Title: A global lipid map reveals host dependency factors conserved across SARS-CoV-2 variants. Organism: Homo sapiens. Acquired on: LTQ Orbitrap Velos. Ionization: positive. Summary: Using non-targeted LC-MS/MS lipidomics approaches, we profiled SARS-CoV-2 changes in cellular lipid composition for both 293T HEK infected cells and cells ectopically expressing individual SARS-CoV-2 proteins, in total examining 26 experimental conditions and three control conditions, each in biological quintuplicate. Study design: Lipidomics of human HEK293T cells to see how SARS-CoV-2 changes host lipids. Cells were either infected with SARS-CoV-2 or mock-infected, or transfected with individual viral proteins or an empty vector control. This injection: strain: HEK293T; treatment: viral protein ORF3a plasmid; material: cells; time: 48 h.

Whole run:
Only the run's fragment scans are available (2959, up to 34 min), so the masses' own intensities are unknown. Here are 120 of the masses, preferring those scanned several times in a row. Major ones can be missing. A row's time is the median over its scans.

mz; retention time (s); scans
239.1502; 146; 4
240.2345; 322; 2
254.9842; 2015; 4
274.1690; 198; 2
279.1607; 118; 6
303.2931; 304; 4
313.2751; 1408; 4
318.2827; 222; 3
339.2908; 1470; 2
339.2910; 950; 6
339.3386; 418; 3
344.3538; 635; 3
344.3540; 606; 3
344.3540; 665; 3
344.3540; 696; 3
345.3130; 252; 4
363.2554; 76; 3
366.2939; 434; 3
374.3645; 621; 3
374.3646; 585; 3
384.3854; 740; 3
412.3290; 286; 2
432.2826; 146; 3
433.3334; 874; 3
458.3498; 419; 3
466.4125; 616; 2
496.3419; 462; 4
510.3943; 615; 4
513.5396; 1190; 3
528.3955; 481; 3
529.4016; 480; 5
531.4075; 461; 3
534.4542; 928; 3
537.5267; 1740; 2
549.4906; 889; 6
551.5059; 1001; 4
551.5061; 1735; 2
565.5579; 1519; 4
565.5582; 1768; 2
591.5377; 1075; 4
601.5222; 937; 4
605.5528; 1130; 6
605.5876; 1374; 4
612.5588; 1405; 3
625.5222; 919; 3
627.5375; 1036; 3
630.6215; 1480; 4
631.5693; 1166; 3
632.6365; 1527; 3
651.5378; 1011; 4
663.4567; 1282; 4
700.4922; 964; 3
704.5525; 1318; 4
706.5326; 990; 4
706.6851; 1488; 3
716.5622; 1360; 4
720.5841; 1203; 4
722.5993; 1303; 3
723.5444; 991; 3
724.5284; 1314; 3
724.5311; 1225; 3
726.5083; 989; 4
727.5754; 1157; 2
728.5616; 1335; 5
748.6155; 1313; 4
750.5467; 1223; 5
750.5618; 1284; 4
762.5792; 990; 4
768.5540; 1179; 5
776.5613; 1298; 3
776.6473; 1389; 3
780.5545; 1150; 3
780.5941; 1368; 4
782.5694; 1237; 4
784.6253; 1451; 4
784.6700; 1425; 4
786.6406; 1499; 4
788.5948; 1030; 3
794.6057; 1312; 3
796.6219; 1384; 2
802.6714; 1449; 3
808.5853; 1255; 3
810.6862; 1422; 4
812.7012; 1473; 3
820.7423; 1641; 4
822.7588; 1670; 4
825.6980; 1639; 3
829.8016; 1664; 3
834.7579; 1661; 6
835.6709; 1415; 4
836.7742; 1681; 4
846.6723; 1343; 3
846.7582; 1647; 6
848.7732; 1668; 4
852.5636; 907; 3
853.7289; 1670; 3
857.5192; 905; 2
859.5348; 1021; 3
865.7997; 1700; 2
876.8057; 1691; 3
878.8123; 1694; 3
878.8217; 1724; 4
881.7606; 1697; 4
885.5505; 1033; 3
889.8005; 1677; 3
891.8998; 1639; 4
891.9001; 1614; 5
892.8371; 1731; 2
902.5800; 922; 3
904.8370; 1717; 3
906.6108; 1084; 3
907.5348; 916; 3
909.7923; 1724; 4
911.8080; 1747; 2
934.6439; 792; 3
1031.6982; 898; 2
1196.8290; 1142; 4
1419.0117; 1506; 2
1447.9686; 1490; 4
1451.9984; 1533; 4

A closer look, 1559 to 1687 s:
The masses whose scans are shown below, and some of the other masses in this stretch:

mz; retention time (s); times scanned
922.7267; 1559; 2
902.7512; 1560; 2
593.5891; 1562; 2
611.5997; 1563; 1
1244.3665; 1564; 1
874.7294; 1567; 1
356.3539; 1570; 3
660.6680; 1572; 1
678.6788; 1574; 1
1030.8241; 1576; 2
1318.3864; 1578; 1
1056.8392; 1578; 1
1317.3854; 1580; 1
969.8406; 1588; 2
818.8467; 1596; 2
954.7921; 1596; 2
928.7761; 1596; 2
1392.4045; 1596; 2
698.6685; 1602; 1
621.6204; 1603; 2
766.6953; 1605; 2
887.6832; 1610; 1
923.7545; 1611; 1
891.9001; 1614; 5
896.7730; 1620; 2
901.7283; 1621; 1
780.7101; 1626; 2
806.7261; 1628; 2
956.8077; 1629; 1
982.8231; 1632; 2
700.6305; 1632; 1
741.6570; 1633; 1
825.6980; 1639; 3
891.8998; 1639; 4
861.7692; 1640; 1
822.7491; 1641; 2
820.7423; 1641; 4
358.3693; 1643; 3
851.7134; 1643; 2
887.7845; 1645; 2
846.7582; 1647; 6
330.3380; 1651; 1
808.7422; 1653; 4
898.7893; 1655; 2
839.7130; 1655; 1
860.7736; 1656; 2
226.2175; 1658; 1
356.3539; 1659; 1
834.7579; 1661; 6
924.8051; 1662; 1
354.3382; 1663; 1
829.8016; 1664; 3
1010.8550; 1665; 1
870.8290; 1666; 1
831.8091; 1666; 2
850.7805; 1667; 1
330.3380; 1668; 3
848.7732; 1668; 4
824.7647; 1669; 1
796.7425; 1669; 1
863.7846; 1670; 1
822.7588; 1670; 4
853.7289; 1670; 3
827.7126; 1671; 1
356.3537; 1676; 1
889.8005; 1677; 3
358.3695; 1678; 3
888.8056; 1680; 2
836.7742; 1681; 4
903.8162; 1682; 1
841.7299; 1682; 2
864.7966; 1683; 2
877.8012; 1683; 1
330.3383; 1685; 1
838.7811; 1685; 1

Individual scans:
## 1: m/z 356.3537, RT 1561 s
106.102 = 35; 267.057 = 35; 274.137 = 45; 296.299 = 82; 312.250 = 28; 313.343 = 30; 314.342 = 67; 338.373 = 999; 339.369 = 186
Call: Ion formula C22H46NO2+; adduct and structure open. Much of the strong signal is not assigned to this ion.

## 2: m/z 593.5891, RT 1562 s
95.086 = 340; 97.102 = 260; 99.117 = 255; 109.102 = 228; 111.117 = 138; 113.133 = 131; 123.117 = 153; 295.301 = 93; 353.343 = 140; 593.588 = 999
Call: Formula candidates: C39H77O3+, score 0.88. If right, neutral C39H76O3, [M+H]+. Assuming C39H77O3+: assigned product ions: 353.343 C23H45O2+, 295.301 C20H39O+, 123.117 C9H15+, 113.133 C8H17+, 111.117 C8H15+, 109.102 C8H13+, 99.117 C7H15+, 97.102 C7H13+, 95.086 C7H11+.

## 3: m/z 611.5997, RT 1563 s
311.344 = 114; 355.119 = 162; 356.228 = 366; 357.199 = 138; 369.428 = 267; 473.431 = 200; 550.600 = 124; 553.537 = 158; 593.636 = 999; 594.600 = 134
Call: Best ion formula, uncertain: C39H79O4+. A better scan would help confirm this. Much of the strong signal is not assigned to this ion.

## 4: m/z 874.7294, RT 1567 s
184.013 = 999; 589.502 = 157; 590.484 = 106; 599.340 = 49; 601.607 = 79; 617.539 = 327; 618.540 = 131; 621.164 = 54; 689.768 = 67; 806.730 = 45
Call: Best ion formula, uncertain: C50H101NO8P+. A better scan would help confirm this.

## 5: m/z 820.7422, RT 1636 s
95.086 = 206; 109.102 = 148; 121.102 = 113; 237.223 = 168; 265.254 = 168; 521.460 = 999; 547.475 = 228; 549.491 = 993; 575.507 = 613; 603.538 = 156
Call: Lipid: TG 48:2 (C51H94O6, [M+NH4]+).
Fragment ions: 603.538: C39H71O4+ | 575.507: C37H67O4+ | 549.491: C35H65O4+ | 547.475: C35H63O4+ | 521.460: C33H61O4+ | 265.254: C18H33O+ | 237.223: C16H29O+ | 121.102: C9H13+ | 109.102: C8H13+ | 95.086: C7H11+

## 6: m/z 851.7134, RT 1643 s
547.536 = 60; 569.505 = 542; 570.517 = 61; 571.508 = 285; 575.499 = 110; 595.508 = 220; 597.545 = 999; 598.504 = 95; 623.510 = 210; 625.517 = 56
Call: Ion formula C53H96NaO6+; adduct and structure open. A better scan would help confirm this.

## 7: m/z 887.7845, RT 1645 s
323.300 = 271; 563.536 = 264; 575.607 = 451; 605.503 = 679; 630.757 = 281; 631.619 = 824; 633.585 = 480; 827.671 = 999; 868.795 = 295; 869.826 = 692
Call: Ion formula C55H103N2O6+; adduct and structure open. Another ion of the same compound would help confirm this.

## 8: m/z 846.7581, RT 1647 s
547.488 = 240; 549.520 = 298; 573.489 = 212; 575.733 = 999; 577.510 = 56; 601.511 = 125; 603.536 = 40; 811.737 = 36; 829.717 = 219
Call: Best ion formula, uncertain: C53H100NO6+.

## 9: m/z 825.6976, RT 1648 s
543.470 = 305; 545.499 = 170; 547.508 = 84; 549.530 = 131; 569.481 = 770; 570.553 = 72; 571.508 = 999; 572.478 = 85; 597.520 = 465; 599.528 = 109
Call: Elutes with scan 5, and the two masses fit one molecule, C51H94O6, as [M+NH4]+ there and [M+Na]+ here. So this ion is probably C51H94NaO6+.
Fragment ions: 599.528: C36H71O6+ | 571.508: C36H68NaO3+ | 569.481: C34H65O6+ | 547.508: C34H68NaO3+

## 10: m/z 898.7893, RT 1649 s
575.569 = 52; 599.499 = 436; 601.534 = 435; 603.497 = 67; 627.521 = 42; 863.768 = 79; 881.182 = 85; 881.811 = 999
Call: Best ion formula, uncertain: C57H104NO6+. Much of the strong signal is not assigned to this ion.

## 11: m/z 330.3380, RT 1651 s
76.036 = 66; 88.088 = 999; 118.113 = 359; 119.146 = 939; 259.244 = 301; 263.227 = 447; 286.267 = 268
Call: Best ion formula, uncertain: C20H44NO2+. Much of the strong signal is not assigned to this ion.

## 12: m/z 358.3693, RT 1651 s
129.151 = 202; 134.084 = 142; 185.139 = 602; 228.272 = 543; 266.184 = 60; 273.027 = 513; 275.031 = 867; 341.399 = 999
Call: Best ion formula, uncertain: C22H48NO2+.

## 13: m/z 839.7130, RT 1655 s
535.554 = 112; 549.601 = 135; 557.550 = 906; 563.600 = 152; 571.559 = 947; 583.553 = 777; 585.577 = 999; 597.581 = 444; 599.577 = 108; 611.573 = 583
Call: Best ion formula, uncertain: C52H96NaO6+. Another ion of the same compound would help confirm this.

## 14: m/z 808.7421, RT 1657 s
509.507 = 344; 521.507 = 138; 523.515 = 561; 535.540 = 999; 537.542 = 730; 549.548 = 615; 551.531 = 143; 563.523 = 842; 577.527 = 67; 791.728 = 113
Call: Best ion formula, uncertain: C50H98NO6+.

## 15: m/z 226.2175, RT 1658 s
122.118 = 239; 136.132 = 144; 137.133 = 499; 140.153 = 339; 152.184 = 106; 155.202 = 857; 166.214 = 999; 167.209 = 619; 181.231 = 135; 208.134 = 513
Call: Best ion formula, uncertain: C14H28NO+. A better scan would help confirm this. Much of the strong signal is not assigned to this ion.

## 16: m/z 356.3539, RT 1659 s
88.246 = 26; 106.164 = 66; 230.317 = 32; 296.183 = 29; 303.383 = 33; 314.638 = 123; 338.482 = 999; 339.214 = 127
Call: Ion formula C22H46NO2+; adduct and structure open. Much of the strong signal is not assigned to this ion.

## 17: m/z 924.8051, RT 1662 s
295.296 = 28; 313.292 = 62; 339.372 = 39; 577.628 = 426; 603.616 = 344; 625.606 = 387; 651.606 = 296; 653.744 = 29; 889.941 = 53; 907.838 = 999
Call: Best ion formula, uncertain: C59H106NO6+.

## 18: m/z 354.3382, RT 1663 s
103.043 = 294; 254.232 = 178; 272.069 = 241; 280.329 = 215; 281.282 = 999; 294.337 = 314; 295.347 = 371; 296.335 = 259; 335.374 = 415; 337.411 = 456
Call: Best ion formula, uncertain: C22H44NO2+. Much of the strong signal is not assigned to this ion.

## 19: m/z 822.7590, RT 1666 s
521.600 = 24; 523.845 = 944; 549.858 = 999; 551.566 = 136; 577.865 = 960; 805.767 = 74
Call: Best ion formula, uncertain: C51H100NO6+. Much of the strong signal is not assigned to this ion.

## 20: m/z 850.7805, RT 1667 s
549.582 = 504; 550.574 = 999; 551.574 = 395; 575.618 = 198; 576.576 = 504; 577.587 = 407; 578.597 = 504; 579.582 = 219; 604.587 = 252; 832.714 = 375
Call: Best ion formula, uncertain: C53H102NO6+. The selected precursor is its M+2 isotope peak.

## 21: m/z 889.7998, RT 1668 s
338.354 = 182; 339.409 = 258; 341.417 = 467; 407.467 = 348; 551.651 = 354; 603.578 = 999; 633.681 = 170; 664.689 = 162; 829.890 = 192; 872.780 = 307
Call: Best ion formula, uncertain: C55H105N2O6+. Another ion of the same compound would help confirm this.

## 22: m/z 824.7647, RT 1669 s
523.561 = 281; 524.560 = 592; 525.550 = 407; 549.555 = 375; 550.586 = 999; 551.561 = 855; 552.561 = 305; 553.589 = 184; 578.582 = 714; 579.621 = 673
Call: Best ion formula, uncertain: C51H100NO6+. The selected precursor is its M+2 isotope peak.

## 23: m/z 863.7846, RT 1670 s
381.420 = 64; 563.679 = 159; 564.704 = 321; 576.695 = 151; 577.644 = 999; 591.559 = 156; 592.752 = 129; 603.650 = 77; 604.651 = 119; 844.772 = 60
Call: Best ion formula, uncertain: C53H103N2O6+. Another ion of the same compound would help confirm this.

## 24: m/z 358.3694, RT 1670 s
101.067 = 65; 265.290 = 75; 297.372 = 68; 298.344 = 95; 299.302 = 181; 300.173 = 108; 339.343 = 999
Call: Best ion formula, uncertain: C22H48NO2+.

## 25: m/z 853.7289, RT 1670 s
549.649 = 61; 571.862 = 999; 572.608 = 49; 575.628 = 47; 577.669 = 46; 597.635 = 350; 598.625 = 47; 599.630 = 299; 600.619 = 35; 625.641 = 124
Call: Ion formula C53H98NaO6+; adduct and structure open. A better scan would help confirm this.

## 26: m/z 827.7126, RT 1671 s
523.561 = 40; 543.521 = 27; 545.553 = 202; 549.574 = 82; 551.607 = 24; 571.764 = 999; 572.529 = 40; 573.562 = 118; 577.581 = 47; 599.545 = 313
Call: Ion formula C51H96NaO6+; adduct and structure open. A better scan would help confirm this. Much of the strong signal is not assigned to this ion.

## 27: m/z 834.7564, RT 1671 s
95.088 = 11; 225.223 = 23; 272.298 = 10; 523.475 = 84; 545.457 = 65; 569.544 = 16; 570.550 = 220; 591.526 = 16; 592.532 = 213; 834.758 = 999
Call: Best ion formula, uncertain: C52H100NO6+. A better scan would help confirm this.
Fragment ions: 834.758: C52H100NO6+ (precursor) | 592.532: C37H70NO4+ | 570.550: C35H72NO4+ | 523.475: C33H63O4+ | 225.223: C15H29O+

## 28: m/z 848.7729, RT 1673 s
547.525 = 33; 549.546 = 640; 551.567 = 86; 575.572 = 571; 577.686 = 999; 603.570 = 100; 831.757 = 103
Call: Best ion formula, uncertain: C53H102NO6+.

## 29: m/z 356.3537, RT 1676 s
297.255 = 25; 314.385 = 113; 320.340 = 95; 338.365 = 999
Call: Ion formula C22H46NO2+; adduct and structure open. Much of the strong signal is not assigned to this ion.

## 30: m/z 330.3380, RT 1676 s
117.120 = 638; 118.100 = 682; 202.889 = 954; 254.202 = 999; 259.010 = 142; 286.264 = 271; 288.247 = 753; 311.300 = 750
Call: Best ion formula, uncertain: C20H44NO2+. Much of the strong signal is not assigned to this ion.

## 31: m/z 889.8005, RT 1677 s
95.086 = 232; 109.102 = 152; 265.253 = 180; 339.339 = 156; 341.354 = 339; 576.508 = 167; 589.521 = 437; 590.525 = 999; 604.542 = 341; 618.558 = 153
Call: Best ion formula, uncertain: C55H105N2O6+. Another ion of the same compound would help confirm this.
Fragment ions: 589.521: C38H69O4+ | 341.354: C21H45N2O+ | 339.339: C21H43N2O+ | 265.253: C18H33O+ | 109.102: C8H13+ | 95.086: C7H11+

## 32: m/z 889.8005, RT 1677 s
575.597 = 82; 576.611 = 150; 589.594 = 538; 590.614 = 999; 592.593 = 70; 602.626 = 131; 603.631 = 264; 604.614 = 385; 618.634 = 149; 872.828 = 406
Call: Best ion formula, uncertain: C55H105N2O6+. Another ion of the same compound would help confirm this.
Fragment ions: 602.626: C41H80NO+ | 589.594: C40H77O2+ | 576.611: C39H78NO+

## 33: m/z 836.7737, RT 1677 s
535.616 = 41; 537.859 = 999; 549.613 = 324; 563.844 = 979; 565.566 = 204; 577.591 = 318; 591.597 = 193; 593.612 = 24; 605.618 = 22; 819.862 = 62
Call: Best ion formula, uncertain: C52H102NO6+. A better scan would help confirm this. Much of the strong signal is not assigned to this ion.

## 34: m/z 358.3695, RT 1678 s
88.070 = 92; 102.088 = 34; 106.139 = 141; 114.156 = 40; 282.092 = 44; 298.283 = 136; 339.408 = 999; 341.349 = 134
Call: Best ion formula, uncertain: C22H48NO2+. Much of the strong signal is not assigned to this ion.

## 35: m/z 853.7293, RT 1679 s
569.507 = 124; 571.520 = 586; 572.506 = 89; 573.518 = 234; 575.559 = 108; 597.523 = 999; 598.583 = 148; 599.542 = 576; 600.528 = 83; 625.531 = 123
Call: Likely formula C53H98O6 ([M+Na]+, ion C53H98NaO6+). Class: Glycerolipids. A better scan would help confirm this.
Fragment ions: 597.523: C38H70NaO3+

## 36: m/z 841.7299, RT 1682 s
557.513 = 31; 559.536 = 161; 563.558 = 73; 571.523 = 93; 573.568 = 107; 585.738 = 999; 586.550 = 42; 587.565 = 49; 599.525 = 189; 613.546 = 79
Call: Ion formula C52H98NaO6+; adduct and structure open. A better scan would help confirm this. Much of the strong signal is not assigned to this ion.

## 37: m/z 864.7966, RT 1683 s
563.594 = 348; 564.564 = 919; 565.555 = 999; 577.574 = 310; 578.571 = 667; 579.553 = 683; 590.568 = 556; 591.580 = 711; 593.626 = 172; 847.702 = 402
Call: Best ion formula, uncertain: C54H104NO6+. The selected precursor is its M+2 isotope peak.

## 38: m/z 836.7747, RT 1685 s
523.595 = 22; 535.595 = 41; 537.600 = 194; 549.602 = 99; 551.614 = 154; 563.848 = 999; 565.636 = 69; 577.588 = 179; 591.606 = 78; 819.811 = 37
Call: Best ion formula, uncertain: C52H102NO6+. A better scan would help confirm this. Much of the strong signal is not assigned to this ion.

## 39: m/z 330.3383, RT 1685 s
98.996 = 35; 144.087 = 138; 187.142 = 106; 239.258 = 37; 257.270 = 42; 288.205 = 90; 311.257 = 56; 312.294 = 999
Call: Best ion formula, uncertain: C20H44NO2+. Much of the strong signal is not assigned to this ion.

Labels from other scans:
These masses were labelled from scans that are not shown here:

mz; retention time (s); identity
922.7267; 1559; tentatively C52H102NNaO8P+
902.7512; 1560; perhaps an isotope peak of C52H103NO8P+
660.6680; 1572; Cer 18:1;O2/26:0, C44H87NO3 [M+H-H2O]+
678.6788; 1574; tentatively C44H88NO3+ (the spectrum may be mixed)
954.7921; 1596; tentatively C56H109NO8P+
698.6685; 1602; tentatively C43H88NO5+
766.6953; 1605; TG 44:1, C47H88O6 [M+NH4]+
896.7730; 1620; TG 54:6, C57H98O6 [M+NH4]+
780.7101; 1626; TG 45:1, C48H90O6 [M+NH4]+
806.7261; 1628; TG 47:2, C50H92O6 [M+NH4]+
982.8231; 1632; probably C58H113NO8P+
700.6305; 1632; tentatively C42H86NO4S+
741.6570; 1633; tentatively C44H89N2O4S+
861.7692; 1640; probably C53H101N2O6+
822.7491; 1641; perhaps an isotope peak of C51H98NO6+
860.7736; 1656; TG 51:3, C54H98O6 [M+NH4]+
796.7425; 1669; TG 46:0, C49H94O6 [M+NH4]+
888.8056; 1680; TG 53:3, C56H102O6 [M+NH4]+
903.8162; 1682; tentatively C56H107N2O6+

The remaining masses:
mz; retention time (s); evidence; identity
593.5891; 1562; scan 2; no label
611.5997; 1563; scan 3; tentatively C39H79O4+ (the spectrum may be mixed)
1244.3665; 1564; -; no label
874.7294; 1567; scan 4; tentatively C50H101NO8P+
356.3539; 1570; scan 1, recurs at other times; probably C22H46NO2+ (the spectrum may be mixed) (perhaps background, or a peak's tail)
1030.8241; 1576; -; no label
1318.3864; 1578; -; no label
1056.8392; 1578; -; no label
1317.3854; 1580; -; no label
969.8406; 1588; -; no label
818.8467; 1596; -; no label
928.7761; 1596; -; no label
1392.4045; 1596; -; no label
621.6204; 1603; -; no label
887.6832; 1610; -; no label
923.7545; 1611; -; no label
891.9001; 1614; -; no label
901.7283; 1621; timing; probably [M+Na]+ of the molecule that gives 896.7730 (TG 54:6)
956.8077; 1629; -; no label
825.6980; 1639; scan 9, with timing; probably [M+Na]+ of the molecule that gives 820.7423 (TG 48:2)
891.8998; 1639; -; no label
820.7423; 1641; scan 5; TG 48:2, C51H94O6 [M+NH4]+
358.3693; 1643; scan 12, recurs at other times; tentatively C22H48NO2+ (perhaps background, or a peak's tail)
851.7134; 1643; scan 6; probably C53H96NaO6+
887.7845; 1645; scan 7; probably C55H103N2O6+
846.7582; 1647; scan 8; tentatively C53H100NO6+
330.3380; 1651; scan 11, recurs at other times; tentatively C20H44NO2+ (the spectrum may be mixed) (perhaps background, or a peak's tail)
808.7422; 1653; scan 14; tentatively C50H98NO6+
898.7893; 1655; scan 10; tentatively C57H104NO6+ (the spectrum may be mixed)
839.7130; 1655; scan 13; tentatively C52H96NaO6+
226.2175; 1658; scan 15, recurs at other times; tentatively C14H28NO+ (the spectrum may be mixed) (perhaps background, or a peak's tail)
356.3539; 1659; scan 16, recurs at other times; probably C22H46NO2+ (the spectrum may be mixed) (perhaps background, or a peak's tail)
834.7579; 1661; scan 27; tentatively C52H100NO6+
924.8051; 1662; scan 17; tentatively C59H106NO6+
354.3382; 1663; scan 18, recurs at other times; tentatively C22H44NO2+ (the spectrum may be mixed) (perhaps background, or a peak's tail)
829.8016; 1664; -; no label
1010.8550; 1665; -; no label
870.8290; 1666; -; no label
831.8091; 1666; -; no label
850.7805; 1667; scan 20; perhaps an isotope peak of C53H102NO6+
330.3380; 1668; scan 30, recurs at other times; tentatively C20H44NO2+ (the spectrum may be mixed) (perhaps background, or a peak's tail)
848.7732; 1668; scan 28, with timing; probably [M+NH4]+ of the molecule that gives 853.7289 (C53H98O6)
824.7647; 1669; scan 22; perhaps an isotope peak of C51H100NO6+
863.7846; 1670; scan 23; tentatively C53H103N2O6+
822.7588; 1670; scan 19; tentatively C51H100NO6+ (the spectrum may be mixed)
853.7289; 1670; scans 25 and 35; probably C53H98O6 [M+Na]+
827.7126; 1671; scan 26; probably C51H96NaO6+ (the spectrum may be mixed)
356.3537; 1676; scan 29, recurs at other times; probably C22H46NO2+ (the spectrum may be mixed) (perhaps background, or a peak's tail)
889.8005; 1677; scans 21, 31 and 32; tentatively C55H105N2O6+
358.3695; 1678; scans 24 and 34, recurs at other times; tentatively C22H48NO2+ (perhaps background, or a peak's tail)
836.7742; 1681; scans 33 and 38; tentatively C52H102NO6+ (the spectrum may be mixed)
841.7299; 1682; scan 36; probably C52H98NaO6+ (the spectrum may be mixed)
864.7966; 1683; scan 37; perhaps an isotope peak of C54H104NO6+
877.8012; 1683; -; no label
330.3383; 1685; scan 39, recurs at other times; tentatively C20H44NO2+ (the spectrum may be mixed) (perhaps background, or a peak's tail)
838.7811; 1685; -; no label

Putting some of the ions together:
- At 1620 s, 2 masses probably come from one molecule, TG 54:6 (C57H98O6): 896.7730 [M+NH4]+ and 901.7283 [M+Na]+.
- At 1641 s, 2 masses probably come from one molecule, TG 48:2 (C51H94O6): 820.7423 [M+NH4]+ and 825.6980 [M+Na]+.
- At 1670 s, 2 masses probably come from one molecule, C53H98O6: 853.7289 [M+Na]+ and 848.7732 [M+NH4]+.